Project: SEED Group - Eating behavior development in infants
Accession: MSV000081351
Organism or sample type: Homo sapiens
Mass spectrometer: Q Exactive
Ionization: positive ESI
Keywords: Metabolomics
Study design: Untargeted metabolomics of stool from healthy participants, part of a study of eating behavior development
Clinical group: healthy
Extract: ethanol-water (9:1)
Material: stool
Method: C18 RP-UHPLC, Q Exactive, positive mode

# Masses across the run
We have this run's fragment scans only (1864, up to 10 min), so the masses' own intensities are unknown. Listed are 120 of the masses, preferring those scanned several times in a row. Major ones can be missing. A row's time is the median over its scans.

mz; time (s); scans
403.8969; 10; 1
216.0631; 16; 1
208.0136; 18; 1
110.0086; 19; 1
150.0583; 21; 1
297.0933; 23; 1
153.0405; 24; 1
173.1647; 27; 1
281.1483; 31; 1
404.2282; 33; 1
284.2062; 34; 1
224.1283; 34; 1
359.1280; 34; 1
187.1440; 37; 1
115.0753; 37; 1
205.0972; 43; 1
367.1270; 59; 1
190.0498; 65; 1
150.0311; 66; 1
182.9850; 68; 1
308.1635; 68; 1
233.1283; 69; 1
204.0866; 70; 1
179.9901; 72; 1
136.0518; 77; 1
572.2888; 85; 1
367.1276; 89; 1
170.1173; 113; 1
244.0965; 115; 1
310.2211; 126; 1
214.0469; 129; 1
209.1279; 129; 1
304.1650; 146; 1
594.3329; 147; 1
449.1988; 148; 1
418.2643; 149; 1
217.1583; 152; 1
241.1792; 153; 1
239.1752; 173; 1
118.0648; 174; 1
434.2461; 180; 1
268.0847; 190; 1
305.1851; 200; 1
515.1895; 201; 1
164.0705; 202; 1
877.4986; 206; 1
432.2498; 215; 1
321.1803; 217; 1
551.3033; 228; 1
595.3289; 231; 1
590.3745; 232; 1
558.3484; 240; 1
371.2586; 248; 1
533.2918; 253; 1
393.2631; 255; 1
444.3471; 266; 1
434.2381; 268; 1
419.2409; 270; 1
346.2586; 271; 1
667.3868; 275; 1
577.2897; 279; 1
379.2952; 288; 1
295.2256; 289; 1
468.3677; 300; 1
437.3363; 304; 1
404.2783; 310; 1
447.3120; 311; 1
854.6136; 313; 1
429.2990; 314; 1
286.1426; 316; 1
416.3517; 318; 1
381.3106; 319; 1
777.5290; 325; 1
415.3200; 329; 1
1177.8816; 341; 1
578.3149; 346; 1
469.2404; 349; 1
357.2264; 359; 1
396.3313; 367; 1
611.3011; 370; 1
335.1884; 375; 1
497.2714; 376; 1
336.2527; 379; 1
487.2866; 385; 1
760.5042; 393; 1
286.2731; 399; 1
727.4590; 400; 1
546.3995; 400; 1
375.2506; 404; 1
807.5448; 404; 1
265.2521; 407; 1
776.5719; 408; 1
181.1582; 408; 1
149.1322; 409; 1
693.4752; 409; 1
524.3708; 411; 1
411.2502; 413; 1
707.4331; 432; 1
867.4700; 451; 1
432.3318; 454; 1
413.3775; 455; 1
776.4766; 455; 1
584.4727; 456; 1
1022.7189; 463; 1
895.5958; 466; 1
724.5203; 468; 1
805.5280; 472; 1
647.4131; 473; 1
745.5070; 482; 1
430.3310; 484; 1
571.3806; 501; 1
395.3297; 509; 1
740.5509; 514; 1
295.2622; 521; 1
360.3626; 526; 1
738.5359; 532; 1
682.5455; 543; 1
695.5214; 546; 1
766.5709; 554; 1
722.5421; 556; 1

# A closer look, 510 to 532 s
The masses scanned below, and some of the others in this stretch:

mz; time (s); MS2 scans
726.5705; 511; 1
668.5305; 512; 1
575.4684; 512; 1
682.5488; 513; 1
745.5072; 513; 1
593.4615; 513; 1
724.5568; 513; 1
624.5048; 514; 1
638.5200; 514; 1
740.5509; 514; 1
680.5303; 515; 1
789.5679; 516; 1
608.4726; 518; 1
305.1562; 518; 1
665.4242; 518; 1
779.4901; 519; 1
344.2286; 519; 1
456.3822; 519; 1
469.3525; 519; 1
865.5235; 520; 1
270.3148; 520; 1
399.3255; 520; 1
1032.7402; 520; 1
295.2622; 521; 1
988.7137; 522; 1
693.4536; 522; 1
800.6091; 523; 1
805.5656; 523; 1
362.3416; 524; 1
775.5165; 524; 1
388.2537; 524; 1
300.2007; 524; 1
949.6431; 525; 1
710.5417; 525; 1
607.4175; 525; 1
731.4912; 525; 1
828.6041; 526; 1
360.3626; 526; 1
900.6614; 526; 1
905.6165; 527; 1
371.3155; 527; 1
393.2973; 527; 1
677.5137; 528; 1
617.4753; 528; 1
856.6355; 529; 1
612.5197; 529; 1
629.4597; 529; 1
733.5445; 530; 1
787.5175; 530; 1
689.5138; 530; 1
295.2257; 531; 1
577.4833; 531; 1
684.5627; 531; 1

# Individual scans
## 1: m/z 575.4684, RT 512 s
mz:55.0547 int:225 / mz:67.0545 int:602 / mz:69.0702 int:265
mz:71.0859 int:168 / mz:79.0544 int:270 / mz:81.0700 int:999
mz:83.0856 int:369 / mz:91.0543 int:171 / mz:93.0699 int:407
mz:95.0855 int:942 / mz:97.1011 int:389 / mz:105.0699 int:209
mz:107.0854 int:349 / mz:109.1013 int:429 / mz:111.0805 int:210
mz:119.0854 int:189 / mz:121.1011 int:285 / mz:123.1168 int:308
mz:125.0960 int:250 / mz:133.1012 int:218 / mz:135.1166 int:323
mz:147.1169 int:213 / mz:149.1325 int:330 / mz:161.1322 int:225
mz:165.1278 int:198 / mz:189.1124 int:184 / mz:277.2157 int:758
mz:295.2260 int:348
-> Tentative composition C36H63O5+.
Peak assignments:
295.2260 C18H31O3+
277.2157 C18H29O2+
189.1124 C9H17O4+
165.1278 C11H17O+
161.1322 C12H17+
149.1325 C11H17+
147.1169 C11H15+
135.1166 C10H15+
133.1012 C10H13+
125.0960 C8H13O+
123.1168 C9H15+
121.1011 C9H13+
119.0854 C9H11+
111.0805 C7H11O+
109.1013 C8H13+
107.0854 C8H11+
105.0699 C8H9+
97.1011 C7H13+
95.0855 C7H11+
93.0699 C7H9+
91.0543 C7H7+
83.0856 C6H11+
81.0700 C6H9+
79.0544 C6H7+
71.0859 C5H11+
69.0702 C5H9+
67.0545 C5H7+
55.0547 C4H7+

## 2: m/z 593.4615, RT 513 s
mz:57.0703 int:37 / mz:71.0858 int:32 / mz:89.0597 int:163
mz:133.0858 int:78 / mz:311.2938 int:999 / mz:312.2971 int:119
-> Tentatively CCCCCCCCCCCCCCCCCC(=O)OCCOCCOCCOCCOCCOCCOCCO or a related isomer (C32H64O9, [M+H]+). (p = 0.66).
Peak assignments:
311.2938 C20H39O2+

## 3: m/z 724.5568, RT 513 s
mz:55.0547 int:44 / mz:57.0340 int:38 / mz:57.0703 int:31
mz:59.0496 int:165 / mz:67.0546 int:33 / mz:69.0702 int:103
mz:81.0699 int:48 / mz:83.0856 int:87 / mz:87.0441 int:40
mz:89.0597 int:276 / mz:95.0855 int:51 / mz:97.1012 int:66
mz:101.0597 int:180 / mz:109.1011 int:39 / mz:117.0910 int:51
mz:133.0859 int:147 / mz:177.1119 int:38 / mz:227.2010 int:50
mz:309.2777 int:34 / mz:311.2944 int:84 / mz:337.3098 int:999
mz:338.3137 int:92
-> Tentative composition C38H78NO11+. Another ion of the same compound would help confirm this. (p = 0.54).
Peak assignments:
337.3098 C22H41O2+
311.2944 C20H39O2+
227.2010 C14H27O2+
117.0910 C6H13O2+
101.0597 C5H9O2+
97.1012 C7H13+
95.0855 C7H11+
83.0856 C6H11+
81.0699 C6H9+
69.0702 C5H9+
59.0496 C3H7O+
55.0547 C4H7+

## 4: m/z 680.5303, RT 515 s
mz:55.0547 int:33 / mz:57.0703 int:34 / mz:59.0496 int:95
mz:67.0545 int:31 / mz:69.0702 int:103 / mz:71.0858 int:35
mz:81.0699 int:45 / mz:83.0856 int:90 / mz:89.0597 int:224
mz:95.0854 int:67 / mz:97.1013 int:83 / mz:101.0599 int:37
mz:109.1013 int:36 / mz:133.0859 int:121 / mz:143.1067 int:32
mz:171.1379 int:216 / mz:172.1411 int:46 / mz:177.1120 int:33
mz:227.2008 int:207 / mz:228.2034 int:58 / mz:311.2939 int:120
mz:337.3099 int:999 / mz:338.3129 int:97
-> Ion C36H74NO10+, likely [M+NH4]+ of C36H70O10; structure open. (p = 0.84).
Ranked candidates for C36H70O10 [M+NH4]+:
15% CCCCCCCCC=CCCCCCCCCCC(=O)OCCOCCOCCOCCOCCOCCOCCOCCO (in silico)
3% CC(=CC(=O)OCCOCCOCCOCCOCCOCCOCCOCCO)CCCC(C)CCCC(C)CCCC(C)C (in silico)
82% not listed
Peak assignments:
337.3099 C22H41O2+
311.2939 C20H39O2+
227.2008 C14H27O2+
171.1379 C10H19O2+
97.1013 C7H13+
95.0854 C7H11+
83.0856 C6H11+
81.0699 C6H9+
69.0702 C5H9+
59.0496 C3H7O+

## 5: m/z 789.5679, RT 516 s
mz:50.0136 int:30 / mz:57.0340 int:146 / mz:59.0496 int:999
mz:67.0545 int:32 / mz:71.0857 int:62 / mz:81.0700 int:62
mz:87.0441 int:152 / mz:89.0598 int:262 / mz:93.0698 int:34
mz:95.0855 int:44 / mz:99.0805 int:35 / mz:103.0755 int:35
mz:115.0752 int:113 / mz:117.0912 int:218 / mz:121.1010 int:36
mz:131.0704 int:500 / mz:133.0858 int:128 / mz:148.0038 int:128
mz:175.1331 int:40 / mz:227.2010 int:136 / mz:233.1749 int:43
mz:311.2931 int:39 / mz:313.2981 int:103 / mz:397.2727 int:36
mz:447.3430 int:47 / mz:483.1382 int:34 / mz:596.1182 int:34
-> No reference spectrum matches. No confident formula. By mass alone: 133.0858 C6H13O3+, 131.0704 C6H11O3+, 117.0912 C6H13O2+, 89.0598 C4H9O2+, 87.0441 C4H7O2+, 81.0700 C6H9+, 71.0857 C5H11+, 59.0496 C3H7O+, 57.0340 C3H5O+. Often a marker: 89.0598 (polyethylene glycol unit); isomers are possible.

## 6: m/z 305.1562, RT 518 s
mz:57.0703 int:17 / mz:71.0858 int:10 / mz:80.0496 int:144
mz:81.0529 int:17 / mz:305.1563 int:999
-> The ion is C12H26NaO7+. Another ion of the same compound would help confirm this.

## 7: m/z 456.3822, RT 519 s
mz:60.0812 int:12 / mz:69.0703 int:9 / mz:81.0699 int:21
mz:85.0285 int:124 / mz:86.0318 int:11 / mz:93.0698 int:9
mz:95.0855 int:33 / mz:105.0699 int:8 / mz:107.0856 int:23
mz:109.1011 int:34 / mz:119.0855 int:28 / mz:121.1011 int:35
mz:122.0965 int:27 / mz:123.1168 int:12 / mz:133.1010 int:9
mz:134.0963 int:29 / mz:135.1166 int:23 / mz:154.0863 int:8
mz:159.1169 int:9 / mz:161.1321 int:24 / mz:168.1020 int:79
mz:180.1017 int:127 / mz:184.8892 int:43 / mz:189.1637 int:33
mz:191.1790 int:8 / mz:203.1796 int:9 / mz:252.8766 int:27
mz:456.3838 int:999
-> Tentative composition C30H50NO2+. (p = 0.57).
Ranked candidates for C30H49NO2 [M+H]+:
22% C=C(C)C1CCC2(C=NO)CCC3(C)C(CCC4C5(C)CCC(O)C(C)(C)C5CCC43C)C12
13% C=C(C)C1CCC2(OC=N)CCC3(C)C(CCC4C5(C)CCC(O)C(C)(C)C5CCC43C)C12
7% C=C(C)C1CCC2(NC=O)CCC3(C)C(CCC4C5(C)CCC(O)C(C)(C)C5CCC43C)C12
58% not listed
Peak assignments:
456.3838 precursor
203.1796 C15H23+
191.1790 C14H23+
189.1637 C14H21+
180.1017 C10H14NO2+
168.1020 C9H14NO2+
161.1321 C12H17+
159.1169 C12H15+
154.0863 C8H12NO2+
135.1166 C10H15+
134.0963 C9H12N+
133.1010 C10H13+
123.1168 C9H15+
122.0965 C8H12N+
121.1011 C9H13+
119.0855 C9H11+
109.1011 C8H13+
107.0856 C8H11+
105.0699 C8H9+
95.0855 C7H11+
93.0698 C7H9+
85.0285 C4H5O2+
81.0699 C6H9+
69.0703 C5H9+
60.0812 C3H10N+

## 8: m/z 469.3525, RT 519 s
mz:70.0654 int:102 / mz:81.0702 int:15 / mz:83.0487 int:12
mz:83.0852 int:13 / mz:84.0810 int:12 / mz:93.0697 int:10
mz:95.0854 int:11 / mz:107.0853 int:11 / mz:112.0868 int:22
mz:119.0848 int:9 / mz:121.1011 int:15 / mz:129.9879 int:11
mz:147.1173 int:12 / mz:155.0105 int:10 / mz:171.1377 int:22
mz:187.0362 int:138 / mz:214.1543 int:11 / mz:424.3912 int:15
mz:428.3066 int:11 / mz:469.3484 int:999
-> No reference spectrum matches. No confident formula. By mass alone: 147.1173 C11H15+, 121.1011 C9H13+, 119.0848 C9H11+, 112.0868 C5H10N3+, 107.0853 C8H11+, 95.0854 C7H11+, 93.0697 C7H9+, 84.0810 C5H10N+, 83.0852 C6H11+, 81.0702 C6H9+, 70.0654 C4H8N+. Often a marker: 70.0654 (proline immonium); isomers are possible.

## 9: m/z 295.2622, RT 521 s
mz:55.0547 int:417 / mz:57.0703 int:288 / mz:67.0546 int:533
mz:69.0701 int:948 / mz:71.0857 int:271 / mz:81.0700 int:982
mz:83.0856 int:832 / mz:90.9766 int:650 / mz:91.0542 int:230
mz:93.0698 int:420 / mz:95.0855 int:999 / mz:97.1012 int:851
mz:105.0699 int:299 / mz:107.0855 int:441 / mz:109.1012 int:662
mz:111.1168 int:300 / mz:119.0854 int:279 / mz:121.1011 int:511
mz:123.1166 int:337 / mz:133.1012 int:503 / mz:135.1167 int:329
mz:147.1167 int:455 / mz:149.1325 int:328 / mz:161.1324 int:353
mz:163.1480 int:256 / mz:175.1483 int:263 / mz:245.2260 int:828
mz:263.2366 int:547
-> Tentatively the lipid FA 18:1;O methyl ester (C19H36O3, [M+H-H2O]+). (p = 0.66).
Peak assignments:
263.2366 C18H31O+ (loss of CH4O)
245.2260 C18H29+
163.1480 C12H19+
161.1324 C12H17+
149.1325 C11H17+
147.1167 C11H15+
135.1167 C10H15+
133.1012 C10H13+
123.1166 C9H15+
121.1011 C9H13+
119.0854 C9H11+
111.1168 C8H15+
109.1012 C8H13+
107.0855 C8H11+
105.0699 C8H9+
97.1012 C7H13+
95.0855 C7H11+
93.0698 C7H9+
91.0542 C7H7+
83.0856 C6H11+
81.0700 C6H9+
71.0857 C5H11+
69.0701 C5H9+
67.0546 C5H7+
57.0703 C4H9+
55.0547 C4H7+

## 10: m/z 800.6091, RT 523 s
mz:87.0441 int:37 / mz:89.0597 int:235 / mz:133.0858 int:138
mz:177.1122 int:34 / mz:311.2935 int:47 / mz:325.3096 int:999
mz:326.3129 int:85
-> Ion C41H86NO13+, likely [M+NH4]+ of C41H82O13; structure open. (p = 0.86).
Peak assignments:
325.3096 C21H41O2+
311.2935 C20H39O2+
133.0858 C6H13O3+
89.0597 C4H9O2+

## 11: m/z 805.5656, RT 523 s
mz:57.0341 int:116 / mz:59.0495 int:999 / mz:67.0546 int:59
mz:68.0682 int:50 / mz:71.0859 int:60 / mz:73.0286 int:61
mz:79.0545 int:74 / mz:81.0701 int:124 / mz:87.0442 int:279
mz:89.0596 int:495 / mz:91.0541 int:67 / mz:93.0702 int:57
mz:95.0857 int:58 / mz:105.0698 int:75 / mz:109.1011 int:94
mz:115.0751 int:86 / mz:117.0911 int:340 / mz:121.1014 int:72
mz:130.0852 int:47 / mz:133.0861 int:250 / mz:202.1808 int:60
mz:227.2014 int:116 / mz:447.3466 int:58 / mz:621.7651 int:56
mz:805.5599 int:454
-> Comes out with scan 10, and the two masses fit one molecule, C41H82O13, as [M+NH4]+ there and [M+Na]+ here. So this ion is probably C41H82NaO13+.
Peak assignments:
805.5599 precursor
227.2014 C14H27O2+
133.0861 C6H13O3+
121.1014 C9H13+
117.0911 C6H13O2+
115.0751 C6H11O2+
109.1011 C8H13+
105.0698 C8H9+
95.0857 C7H11+
93.0702 C7H9+
91.0541 C7H7+
89.0596 C4H9O2+
87.0442 C4H7O2+
81.0701 C6H9+
79.0545 C6H7+
73.0286 C3H5O2+
71.0859 C5H11+
67.0546 C5H7+
59.0495 C3H7O+
57.0341 C3H5O+

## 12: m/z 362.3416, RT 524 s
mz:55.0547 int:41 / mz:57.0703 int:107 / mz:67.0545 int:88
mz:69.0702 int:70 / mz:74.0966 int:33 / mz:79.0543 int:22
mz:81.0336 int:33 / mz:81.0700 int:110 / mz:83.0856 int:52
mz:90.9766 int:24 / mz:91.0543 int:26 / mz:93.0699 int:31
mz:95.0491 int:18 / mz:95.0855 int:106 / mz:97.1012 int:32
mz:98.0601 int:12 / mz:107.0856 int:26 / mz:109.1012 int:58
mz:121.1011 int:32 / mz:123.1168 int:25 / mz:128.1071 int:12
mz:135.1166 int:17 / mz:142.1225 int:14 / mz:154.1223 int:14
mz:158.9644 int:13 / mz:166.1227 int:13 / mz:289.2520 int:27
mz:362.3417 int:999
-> Ion C24H44NO+, likely [M+H]+ of C24H43NO; structure open. (p = 0.94).
Peak assignments:
362.3417 precursor
289.2520 C20H33O+ (loss of C4H11N)
166.1227 C10H16NO+
154.1223 C9H16NO+
142.1225 C8H16NO+
135.1166 C10H15+
128.1071 C7H14NO+
123.1168 C9H15+
121.1011 C9H13+
109.1012 C8H13+
107.0856 C8H11+
98.0601 C5H8NO+
97.1012 C7H13+
95.0855 C7H11+
95.0491 C6H7O+
93.0699 C7H9+
91.0543 C7H7+
83.0856 C6H11+
81.0700 C6H9+
81.0336 C5H5O+
79.0543 C6H7+
74.0966 C4H12N+
69.0702 C5H9+
67.0545 C5H7+
57.0703 C4H9+
55.0547 C4H7+

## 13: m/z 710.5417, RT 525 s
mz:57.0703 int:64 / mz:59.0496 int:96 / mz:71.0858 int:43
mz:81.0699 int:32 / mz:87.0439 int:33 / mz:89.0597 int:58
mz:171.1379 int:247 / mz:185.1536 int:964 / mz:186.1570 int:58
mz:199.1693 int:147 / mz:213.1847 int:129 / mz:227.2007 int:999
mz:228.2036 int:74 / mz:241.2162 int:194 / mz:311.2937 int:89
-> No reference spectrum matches. Formula candidates: C37H76NO11+, score 0.17. By mass alone: 171.1379 C10H19O2+, 89.0597 C4H9O2+, 59.0496 C3H7O+, 57.0703 C4H9+.

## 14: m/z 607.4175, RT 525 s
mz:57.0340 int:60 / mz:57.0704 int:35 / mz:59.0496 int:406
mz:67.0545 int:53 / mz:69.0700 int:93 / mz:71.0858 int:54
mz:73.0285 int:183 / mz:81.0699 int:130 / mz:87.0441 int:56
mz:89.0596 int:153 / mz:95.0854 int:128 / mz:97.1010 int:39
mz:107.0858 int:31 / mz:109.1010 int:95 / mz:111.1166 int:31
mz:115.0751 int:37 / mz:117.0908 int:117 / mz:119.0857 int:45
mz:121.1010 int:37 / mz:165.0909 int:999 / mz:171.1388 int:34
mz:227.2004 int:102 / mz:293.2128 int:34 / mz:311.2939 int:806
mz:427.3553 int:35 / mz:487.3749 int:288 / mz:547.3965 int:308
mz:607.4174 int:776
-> Ion C33H60NaO8+, likely [M+Na]+ of C33H60O8; structure open. (p = 0.86).
Peak assignments:
607.4174 precursor
547.3965 C31H56NaO6+ (loss of C2H4O2)
487.3749 C29H52NaO4+
311.2939 C20H39O2+
227.2004 C14H27O2+
165.0909 C10H13O2+
119.0857 C9H11+
117.0908 C6H13O2+
109.1010 C8H13+
95.0854 C7H11+
87.0441 C4H7O2+
81.0699 C6H9+
73.0285 C3H5O2+
71.0858 C5H11+
69.0700 C5H9+
67.0545 C5H7+
59.0496 C3H7O+
57.0340 C3H5O+

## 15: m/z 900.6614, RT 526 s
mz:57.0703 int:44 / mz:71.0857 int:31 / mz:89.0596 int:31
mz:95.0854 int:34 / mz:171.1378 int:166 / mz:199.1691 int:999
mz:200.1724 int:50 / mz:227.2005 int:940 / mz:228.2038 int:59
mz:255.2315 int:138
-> Ion C46H94NO15+, likely [M+NH4]+ of C46H90O15; structure open. (p = 0.97).
Ranked candidates for C46H90O15 [M+NH4]+:
48% CCCCCCCCCCCC(=O)OCCOCCOCCOCCOCCOCCOCCOCCOCCOCCOCCOCCOC(=O)CCCCCCCCC
8% CCCCCCCCCCCCCC(=O)OCCOCCOCCOCCOCCOCCOCCOCCOCCOCCOCCOCCOC(=O)CCCCCCC (in silico)
44% not listed
Peak assignments:
255.2315 C16H31O2+
227.2005 C14H27O2+
199.1691 C12H23O2+
171.1378 C10H19O2+
57.0703 C4H9+

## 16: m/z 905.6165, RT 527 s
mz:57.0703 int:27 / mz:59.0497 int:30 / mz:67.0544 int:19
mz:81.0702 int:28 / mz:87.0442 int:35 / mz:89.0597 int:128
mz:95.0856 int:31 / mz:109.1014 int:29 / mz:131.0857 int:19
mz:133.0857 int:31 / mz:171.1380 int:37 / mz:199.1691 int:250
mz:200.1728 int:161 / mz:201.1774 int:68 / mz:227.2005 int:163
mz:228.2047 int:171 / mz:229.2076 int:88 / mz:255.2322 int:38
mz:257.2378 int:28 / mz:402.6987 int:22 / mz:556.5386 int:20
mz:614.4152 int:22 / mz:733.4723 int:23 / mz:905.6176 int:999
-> Comes out with scan 15, and together they fit one molecule, C46H90O15, as [M+NH4]+ there and [M+Na]+ here. Tentatively CCCCCCCCCCCC(=O)OCCOCCOCCOCCOCCOCCOCCOCCOCCOCCOCCOCCOC(=O)CCCCCCCCC or a related isomer (C46H90O15, [M+Na]+). (p = 0.51).
Peak assignments:
905.6176 precursor
733.4723 C36H70NaO13+
255.2322 C16H31O2+
227.2005 C14H27O2+
199.1691 C12H23O2+
171.1380 C10H19O2+
133.0857 C6H13O3+
131.0857 C10H11+
109.1014 C8H13+
95.0856 C7H11+
89.0597 C4H9O2+
87.0442 C4H7O2+
81.0702 C6H9+
67.0544 C5H7+
59.0497 C3H7O+
57.0703 C4H9+

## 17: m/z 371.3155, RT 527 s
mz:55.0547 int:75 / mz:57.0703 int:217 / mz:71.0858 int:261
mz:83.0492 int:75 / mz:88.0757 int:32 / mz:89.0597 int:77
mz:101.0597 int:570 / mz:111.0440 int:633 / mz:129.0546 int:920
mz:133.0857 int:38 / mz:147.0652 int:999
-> Neutral formula C22H42O4 ([M+H]+); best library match Di(2-ethylhexyl) adipate, SMILES CCCCC(CC)COC(=O)CCCCC(=O)OCC(CC)CCCC.
Peak assignments:
147.0652 C6H11O4+
129.0546 C6H9O3+
111.0440 C6H7O2+
101.0597 C5H9O2+
83.0492 C5H7O+
71.0858 C5H11+
57.0703 C4H9+ from *CCCC
55.0547 C4H7+

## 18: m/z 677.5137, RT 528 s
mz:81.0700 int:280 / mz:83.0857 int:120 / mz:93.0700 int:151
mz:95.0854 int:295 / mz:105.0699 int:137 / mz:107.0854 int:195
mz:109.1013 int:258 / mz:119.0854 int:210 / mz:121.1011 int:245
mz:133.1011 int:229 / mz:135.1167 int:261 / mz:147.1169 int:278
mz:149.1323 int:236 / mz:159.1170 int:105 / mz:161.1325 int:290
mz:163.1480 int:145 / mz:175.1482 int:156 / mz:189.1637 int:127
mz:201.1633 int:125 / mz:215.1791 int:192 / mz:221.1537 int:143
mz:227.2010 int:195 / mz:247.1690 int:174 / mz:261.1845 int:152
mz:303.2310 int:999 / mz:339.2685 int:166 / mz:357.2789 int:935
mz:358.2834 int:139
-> Best formula C44H68O5 as [M+H]+; not identified further.
Peak assignments:
357.2789 C24H37O2+
339.2685 C24H35O+
303.2310 C20H31O2+
261.1845 C17H25O2+
247.1690 C16H23O2+
227.2010 C14H27O2+
221.1537 C14H21O2+
215.1791 C16H23+
201.1633 C15H21+
189.1637 C14H21+
175.1482 C13H19+
163.1480 C12H19+
161.1325 C12H17+
159.1170 C12H15+
149.1323 C11H17+
147.1169 C11H15+
135.1167 C10H15+
133.1011 C10H13+
121.1011 C9H13+
119.0854 C9H11+
109.1013 C8H13+
107.0854 C8H11+
105.0699 C8H9+
95.0854 C7H11+
93.0700 C7H9+
83.0857 C6H11+
81.0700 C6H9+

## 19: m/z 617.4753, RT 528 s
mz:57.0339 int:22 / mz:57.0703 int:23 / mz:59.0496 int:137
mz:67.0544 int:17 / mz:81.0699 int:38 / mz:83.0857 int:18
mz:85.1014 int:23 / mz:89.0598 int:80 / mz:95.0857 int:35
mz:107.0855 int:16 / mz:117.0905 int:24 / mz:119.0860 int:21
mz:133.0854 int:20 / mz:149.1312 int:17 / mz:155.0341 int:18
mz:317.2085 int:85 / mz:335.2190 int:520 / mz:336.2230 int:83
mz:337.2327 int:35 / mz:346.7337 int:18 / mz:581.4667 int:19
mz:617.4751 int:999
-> Ion C36H66NaO6+, likely [M+Na]+ of C36H66O6; structure open. (p = 0.91).
Peak assignments:
617.4751 precursor
335.2190 C18H32NaO4+
317.2085 C18H30NaO3+
119.0860 C9H11+
117.0905 C6H13O2+
95.0857 C7H11+
85.1014 C6H13+
81.0699 C6H9+
59.0496 C3H7O+
57.0703 C4H9+
57.0339 C3H5O+

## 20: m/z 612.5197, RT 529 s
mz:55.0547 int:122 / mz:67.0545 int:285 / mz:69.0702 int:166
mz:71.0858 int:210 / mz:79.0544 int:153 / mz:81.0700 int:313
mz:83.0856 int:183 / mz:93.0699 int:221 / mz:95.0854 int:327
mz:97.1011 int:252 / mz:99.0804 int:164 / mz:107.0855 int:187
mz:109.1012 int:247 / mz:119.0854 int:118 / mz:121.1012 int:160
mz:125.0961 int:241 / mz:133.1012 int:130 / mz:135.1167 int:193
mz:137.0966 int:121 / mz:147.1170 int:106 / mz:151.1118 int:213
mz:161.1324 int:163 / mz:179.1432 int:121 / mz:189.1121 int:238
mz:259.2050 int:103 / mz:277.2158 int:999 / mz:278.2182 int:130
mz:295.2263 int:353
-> Appears at about the same time as scan 19, and together they fit one molecule, C36H66O6, as [M+Na]+ there and [M+NH4]+ here. Tentatively the lipid FA 36:3;O4 (C36H66O6, [M+NH4]+). A better scan would help confirm this. (p = 0.68).
Peak assignments:
295.2263 C18H31O3+
277.2158 C18H29O2+
259.2050 C18H27O+
189.1121 C9H17O4+
179.1432 C12H19O+
161.1324 C12H17+
151.1118 C10H15O+
147.1170 C11H15+
137.0966 C9H13O+
135.1167 C10H15+
133.1012 C10H13+
125.0961 C8H13O+
121.1012 C9H13+
119.0854 C9H11+
109.1012 C8H13+
107.0855 C8H11+
99.0804 C6H11O+
97.1011 C7H13+
95.0854 C7H11+
93.0699 C7H9+
83.0856 C6H11+
81.0700 C6H9+
79.0544 C6H7+
71.0858 C5H11+
69.0702 C5H9+
67.0545 C5H7+
55.0547 C4H7+

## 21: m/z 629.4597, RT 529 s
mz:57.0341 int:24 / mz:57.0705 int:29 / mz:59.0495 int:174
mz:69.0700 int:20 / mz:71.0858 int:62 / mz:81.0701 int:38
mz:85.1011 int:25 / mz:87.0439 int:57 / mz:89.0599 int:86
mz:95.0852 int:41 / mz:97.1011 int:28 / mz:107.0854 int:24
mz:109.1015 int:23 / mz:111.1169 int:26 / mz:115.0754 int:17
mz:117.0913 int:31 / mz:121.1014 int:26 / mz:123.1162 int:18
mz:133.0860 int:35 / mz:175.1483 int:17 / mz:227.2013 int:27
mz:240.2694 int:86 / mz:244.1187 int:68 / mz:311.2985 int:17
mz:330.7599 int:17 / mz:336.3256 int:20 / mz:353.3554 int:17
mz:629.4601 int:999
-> Tentatively CCCCCCCCCCCCCCCCCC(=O)OCCOCCOCCOCCOCCOCCOCCOC or a related isomer (C33H66O9, [M+Na]+). Another ion of the same compound would help confirm this. (p = 0.50).
Peak assignments:
629.4601 precursor
227.2013 C14H27O2+
175.1483 C13H19+
123.1162 C9H15+
121.1014 C9H13+
117.0913 C6H13O2+
115.0754 C6H11O2+
111.1169 C8H15+
109.1015 C8H13+
107.0854 C8H11+
97.1011 C7H13+
95.0852 C7H11+
87.0439 C4H7O2+
85.1011 C6H13+
81.0701 C6H9+
71.0858 C5H11+
69.0700 C5H9+
59.0495 C3H7O+
57.0705 C4H9+
57.0341 C3H5O+

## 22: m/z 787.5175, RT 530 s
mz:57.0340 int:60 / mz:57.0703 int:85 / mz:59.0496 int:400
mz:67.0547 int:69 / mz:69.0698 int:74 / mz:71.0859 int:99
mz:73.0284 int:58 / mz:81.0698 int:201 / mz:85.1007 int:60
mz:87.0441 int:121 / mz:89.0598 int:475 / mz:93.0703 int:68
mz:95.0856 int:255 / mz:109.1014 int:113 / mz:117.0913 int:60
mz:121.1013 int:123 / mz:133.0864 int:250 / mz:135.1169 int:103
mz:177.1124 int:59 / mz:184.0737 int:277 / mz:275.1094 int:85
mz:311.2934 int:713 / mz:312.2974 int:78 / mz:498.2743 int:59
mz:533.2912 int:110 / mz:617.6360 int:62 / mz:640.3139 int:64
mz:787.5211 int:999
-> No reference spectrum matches. No confident formula. By mass alone: 135.1169 C10H15+, 133.0864 C6H13O3+, 121.1013 C9H13+, 117.0913 C6H13O2+, 109.1014 C8H13+, 95.0856 C7H11+, 93.0703 C7H9+, 89.0598 C4H9O2+, 87.0441 C4H7O2+, 85.1007 C6H13+, 81.0698 C6H9+, 73.0284 C3H5O2+, 71.0859 C5H11+, 69.0698 C5H9+, 67.0547 C5H7+, 59.0496 C3H7O+, 57.0703 C4H9+, 57.0340 C3H5O+. Often a marker: 133.0864 (polyethylene glycol unit), 89.0598 (polyethylene glycol unit); isomers are possible.

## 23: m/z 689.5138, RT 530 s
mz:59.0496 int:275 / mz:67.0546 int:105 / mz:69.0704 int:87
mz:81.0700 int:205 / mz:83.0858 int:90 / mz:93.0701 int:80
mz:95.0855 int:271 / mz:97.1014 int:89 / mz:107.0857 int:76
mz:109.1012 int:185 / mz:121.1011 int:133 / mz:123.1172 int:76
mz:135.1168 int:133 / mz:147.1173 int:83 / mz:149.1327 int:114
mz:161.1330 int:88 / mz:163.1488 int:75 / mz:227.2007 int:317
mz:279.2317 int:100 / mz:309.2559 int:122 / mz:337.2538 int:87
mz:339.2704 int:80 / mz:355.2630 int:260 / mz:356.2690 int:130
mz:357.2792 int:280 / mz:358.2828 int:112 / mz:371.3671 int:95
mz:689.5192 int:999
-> Tentatively CCCCCCCCCCCCOCC(C)OCC(C)OCC(C)OCC(C)OCC(C)OCC(C)OCCOCCOCCO or a related isomer (C36H74O10, [M+Na]+). Another ion of the same compound would help confirm this. (p = 0.51).
Peak assignments:
689.5192 precursor
371.3671 C27H47+
357.2792 C24H37O2+
355.2630 C24H35O2+
337.2538 C24H33O+
279.2317 C18H31O2+
227.2007 C14H27O2+
163.1488 C12H19+
161.1330 C12H17+
149.1327 C11H17+
147.1173 C11H15+
135.1168 C10H15+
123.1172 C9H15+
121.1011 C9H13+
109.1012 C8H13+
107.0857 C8H11+
97.1014 C7H13+
95.0855 C7H11+
93.0701 C7H9+
83.0858 C6H11+
81.0700 C6H9+
69.0704 C5H9+
67.0546 C5H7+
59.0496 C3H7O+

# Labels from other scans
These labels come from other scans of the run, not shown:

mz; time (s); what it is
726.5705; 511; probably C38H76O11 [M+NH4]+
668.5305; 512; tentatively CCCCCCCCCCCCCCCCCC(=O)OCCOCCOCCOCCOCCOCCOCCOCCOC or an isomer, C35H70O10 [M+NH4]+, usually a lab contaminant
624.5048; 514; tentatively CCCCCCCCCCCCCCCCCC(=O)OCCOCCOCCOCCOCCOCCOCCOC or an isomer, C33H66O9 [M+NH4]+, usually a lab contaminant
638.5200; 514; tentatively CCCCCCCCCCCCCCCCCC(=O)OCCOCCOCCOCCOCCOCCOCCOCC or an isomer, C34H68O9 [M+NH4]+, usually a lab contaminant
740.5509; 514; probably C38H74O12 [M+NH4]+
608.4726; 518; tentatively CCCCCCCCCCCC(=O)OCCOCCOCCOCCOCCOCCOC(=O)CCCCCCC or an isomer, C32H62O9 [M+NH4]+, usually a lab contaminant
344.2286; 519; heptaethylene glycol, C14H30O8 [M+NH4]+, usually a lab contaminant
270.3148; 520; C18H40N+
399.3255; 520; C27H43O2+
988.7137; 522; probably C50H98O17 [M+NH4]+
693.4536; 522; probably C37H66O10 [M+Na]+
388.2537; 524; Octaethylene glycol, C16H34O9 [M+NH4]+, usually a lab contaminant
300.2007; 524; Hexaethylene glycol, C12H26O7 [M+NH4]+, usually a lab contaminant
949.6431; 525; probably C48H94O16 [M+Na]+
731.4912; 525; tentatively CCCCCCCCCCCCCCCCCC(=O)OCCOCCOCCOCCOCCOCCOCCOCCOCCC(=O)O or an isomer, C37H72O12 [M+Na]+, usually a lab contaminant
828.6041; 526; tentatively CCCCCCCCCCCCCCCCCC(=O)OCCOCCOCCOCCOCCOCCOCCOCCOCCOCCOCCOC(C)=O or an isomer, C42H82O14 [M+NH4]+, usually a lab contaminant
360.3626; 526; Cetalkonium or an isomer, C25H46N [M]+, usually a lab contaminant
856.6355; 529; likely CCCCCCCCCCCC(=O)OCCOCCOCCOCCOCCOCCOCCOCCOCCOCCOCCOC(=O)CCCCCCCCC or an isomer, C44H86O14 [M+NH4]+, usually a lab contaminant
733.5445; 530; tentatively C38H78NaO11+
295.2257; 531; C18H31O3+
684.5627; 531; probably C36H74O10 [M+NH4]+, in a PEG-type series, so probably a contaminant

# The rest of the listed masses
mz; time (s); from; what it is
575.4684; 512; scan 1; tentatively C36H63O5+
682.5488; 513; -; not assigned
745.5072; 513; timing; probably [M+Na]+ of the molecule that gives 740.5509 (C38H74O12)
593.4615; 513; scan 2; tentatively CCCCCCCCCCCCCCCCCC(=O)OCCOCCOCCOCCOCCOCCOCCO or an isomer, C32H64O9 [M+H]+, usually a lab contaminant
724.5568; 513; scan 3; tentatively C38H78NO11+
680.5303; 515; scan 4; probably C36H70O10 [M+NH4]+
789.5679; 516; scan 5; not assigned
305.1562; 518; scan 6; probably C12H26NaO7+
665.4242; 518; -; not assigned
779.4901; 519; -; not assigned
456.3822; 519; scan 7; tentatively C30H50NO2+
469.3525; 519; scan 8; not assigned
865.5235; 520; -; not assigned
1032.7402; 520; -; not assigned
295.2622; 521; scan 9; tentatively FA 18:1;O methyl ester, C19H36O3 [M+H-H2O]+
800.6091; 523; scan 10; probably C41H82O13 [M+NH4]+
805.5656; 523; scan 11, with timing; probably [M+Na]+ of the molecule that gives 800.6091 (C41H82O13)
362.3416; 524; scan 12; probably C24H43NO [M+H]+
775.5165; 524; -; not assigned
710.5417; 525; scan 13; not assigned
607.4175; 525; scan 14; probably C33H60O8 [M+Na]+
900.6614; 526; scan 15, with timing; probably [M+NH4]+ of the molecule that gives 905.6165 (C46H90O15), usually a lab contaminant
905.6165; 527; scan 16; tentatively CCCCCCCCCCCC(=O)OCCOCCOCCOCCOCCOCCOCCOCCOCCOCCOCCOCCOC(=O)CCCCCCCCC or an isomer, C46H90O15 [M+Na]+, usually a lab contaminant
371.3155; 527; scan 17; putatively Di(2-ethylhexyl) adipate, C22H42O4 [M+H]+, usually a lab contaminant
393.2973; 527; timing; probably [M+Na]+ of the molecule that gives 371.3155 (putatively Di(2-ethylhexyl) adipate), usually a lab contaminant
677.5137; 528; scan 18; probably C44H68O5 [M+H]+
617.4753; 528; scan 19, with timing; probably [M+Na]+ of the molecule that gives 612.5197 (tentatively FA 36:3;O4)
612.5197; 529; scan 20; tentatively FA 36:3;O4, C36H66O6 [M+NH4]+
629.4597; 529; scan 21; tentatively CCCCCCCCCCCCCCCCCC(=O)OCCOCCOCCOCCOCCOCCOCCOC or an isomer, C33H66O9 [M+Na]+, usually a lab contaminant
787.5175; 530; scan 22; not assigned
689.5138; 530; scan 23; tentatively CCCCCCCCCCCCOCC(C)OCC(C)OCC(C)OCC(C)OCC(C)OCC(C)OCCOCCOCCO or an isomer, C36H74O10 [M+Na]+, usually a lab contaminant
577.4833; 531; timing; probably [M+H-H2O]+ of the molecule that gives 612.5197 (tentatively FA 36:3;O4)

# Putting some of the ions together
- At 514 s, 2 masses probably come from one molecule, C38H74O12: 740.5509 [M+NH4]+ and 745.5072 [M+Na]+.
- At 523 s, 2 masses probably come from one molecule, C41H82O13: 800.6091 [M+NH4]+ and 805.5656 [M+Na]+.
- At 527 s, 2 masses probably come from one molecule, tentatively CCCCCCCCCCCC(=O)OCCOCCOCCOCCOCCOCCOCCOCCOCCOCCOCCOCCOC(=O)CCCCCCCCC or an isomer (C46H90O15), usually a lab contaminant: 905.6165 [M+Na]+ and 900.6614 [M+NH4]+.
- At 527 s, 2 masses probably come from one molecule, putatively Di(2-ethylhexyl) adipate (C22H42O4), usually a lab contaminant: 371.3155 [M+H]+ and 393.2973 [M+Na]+.
- At 529 s, 3 masses probably come from one molecule, tentatively FA 36:3;O4 (C36H66O6): 612.5197 [M+NH4]+, 617.4753 [M+Na]+ and 577.4833 [M+H-H2O]+.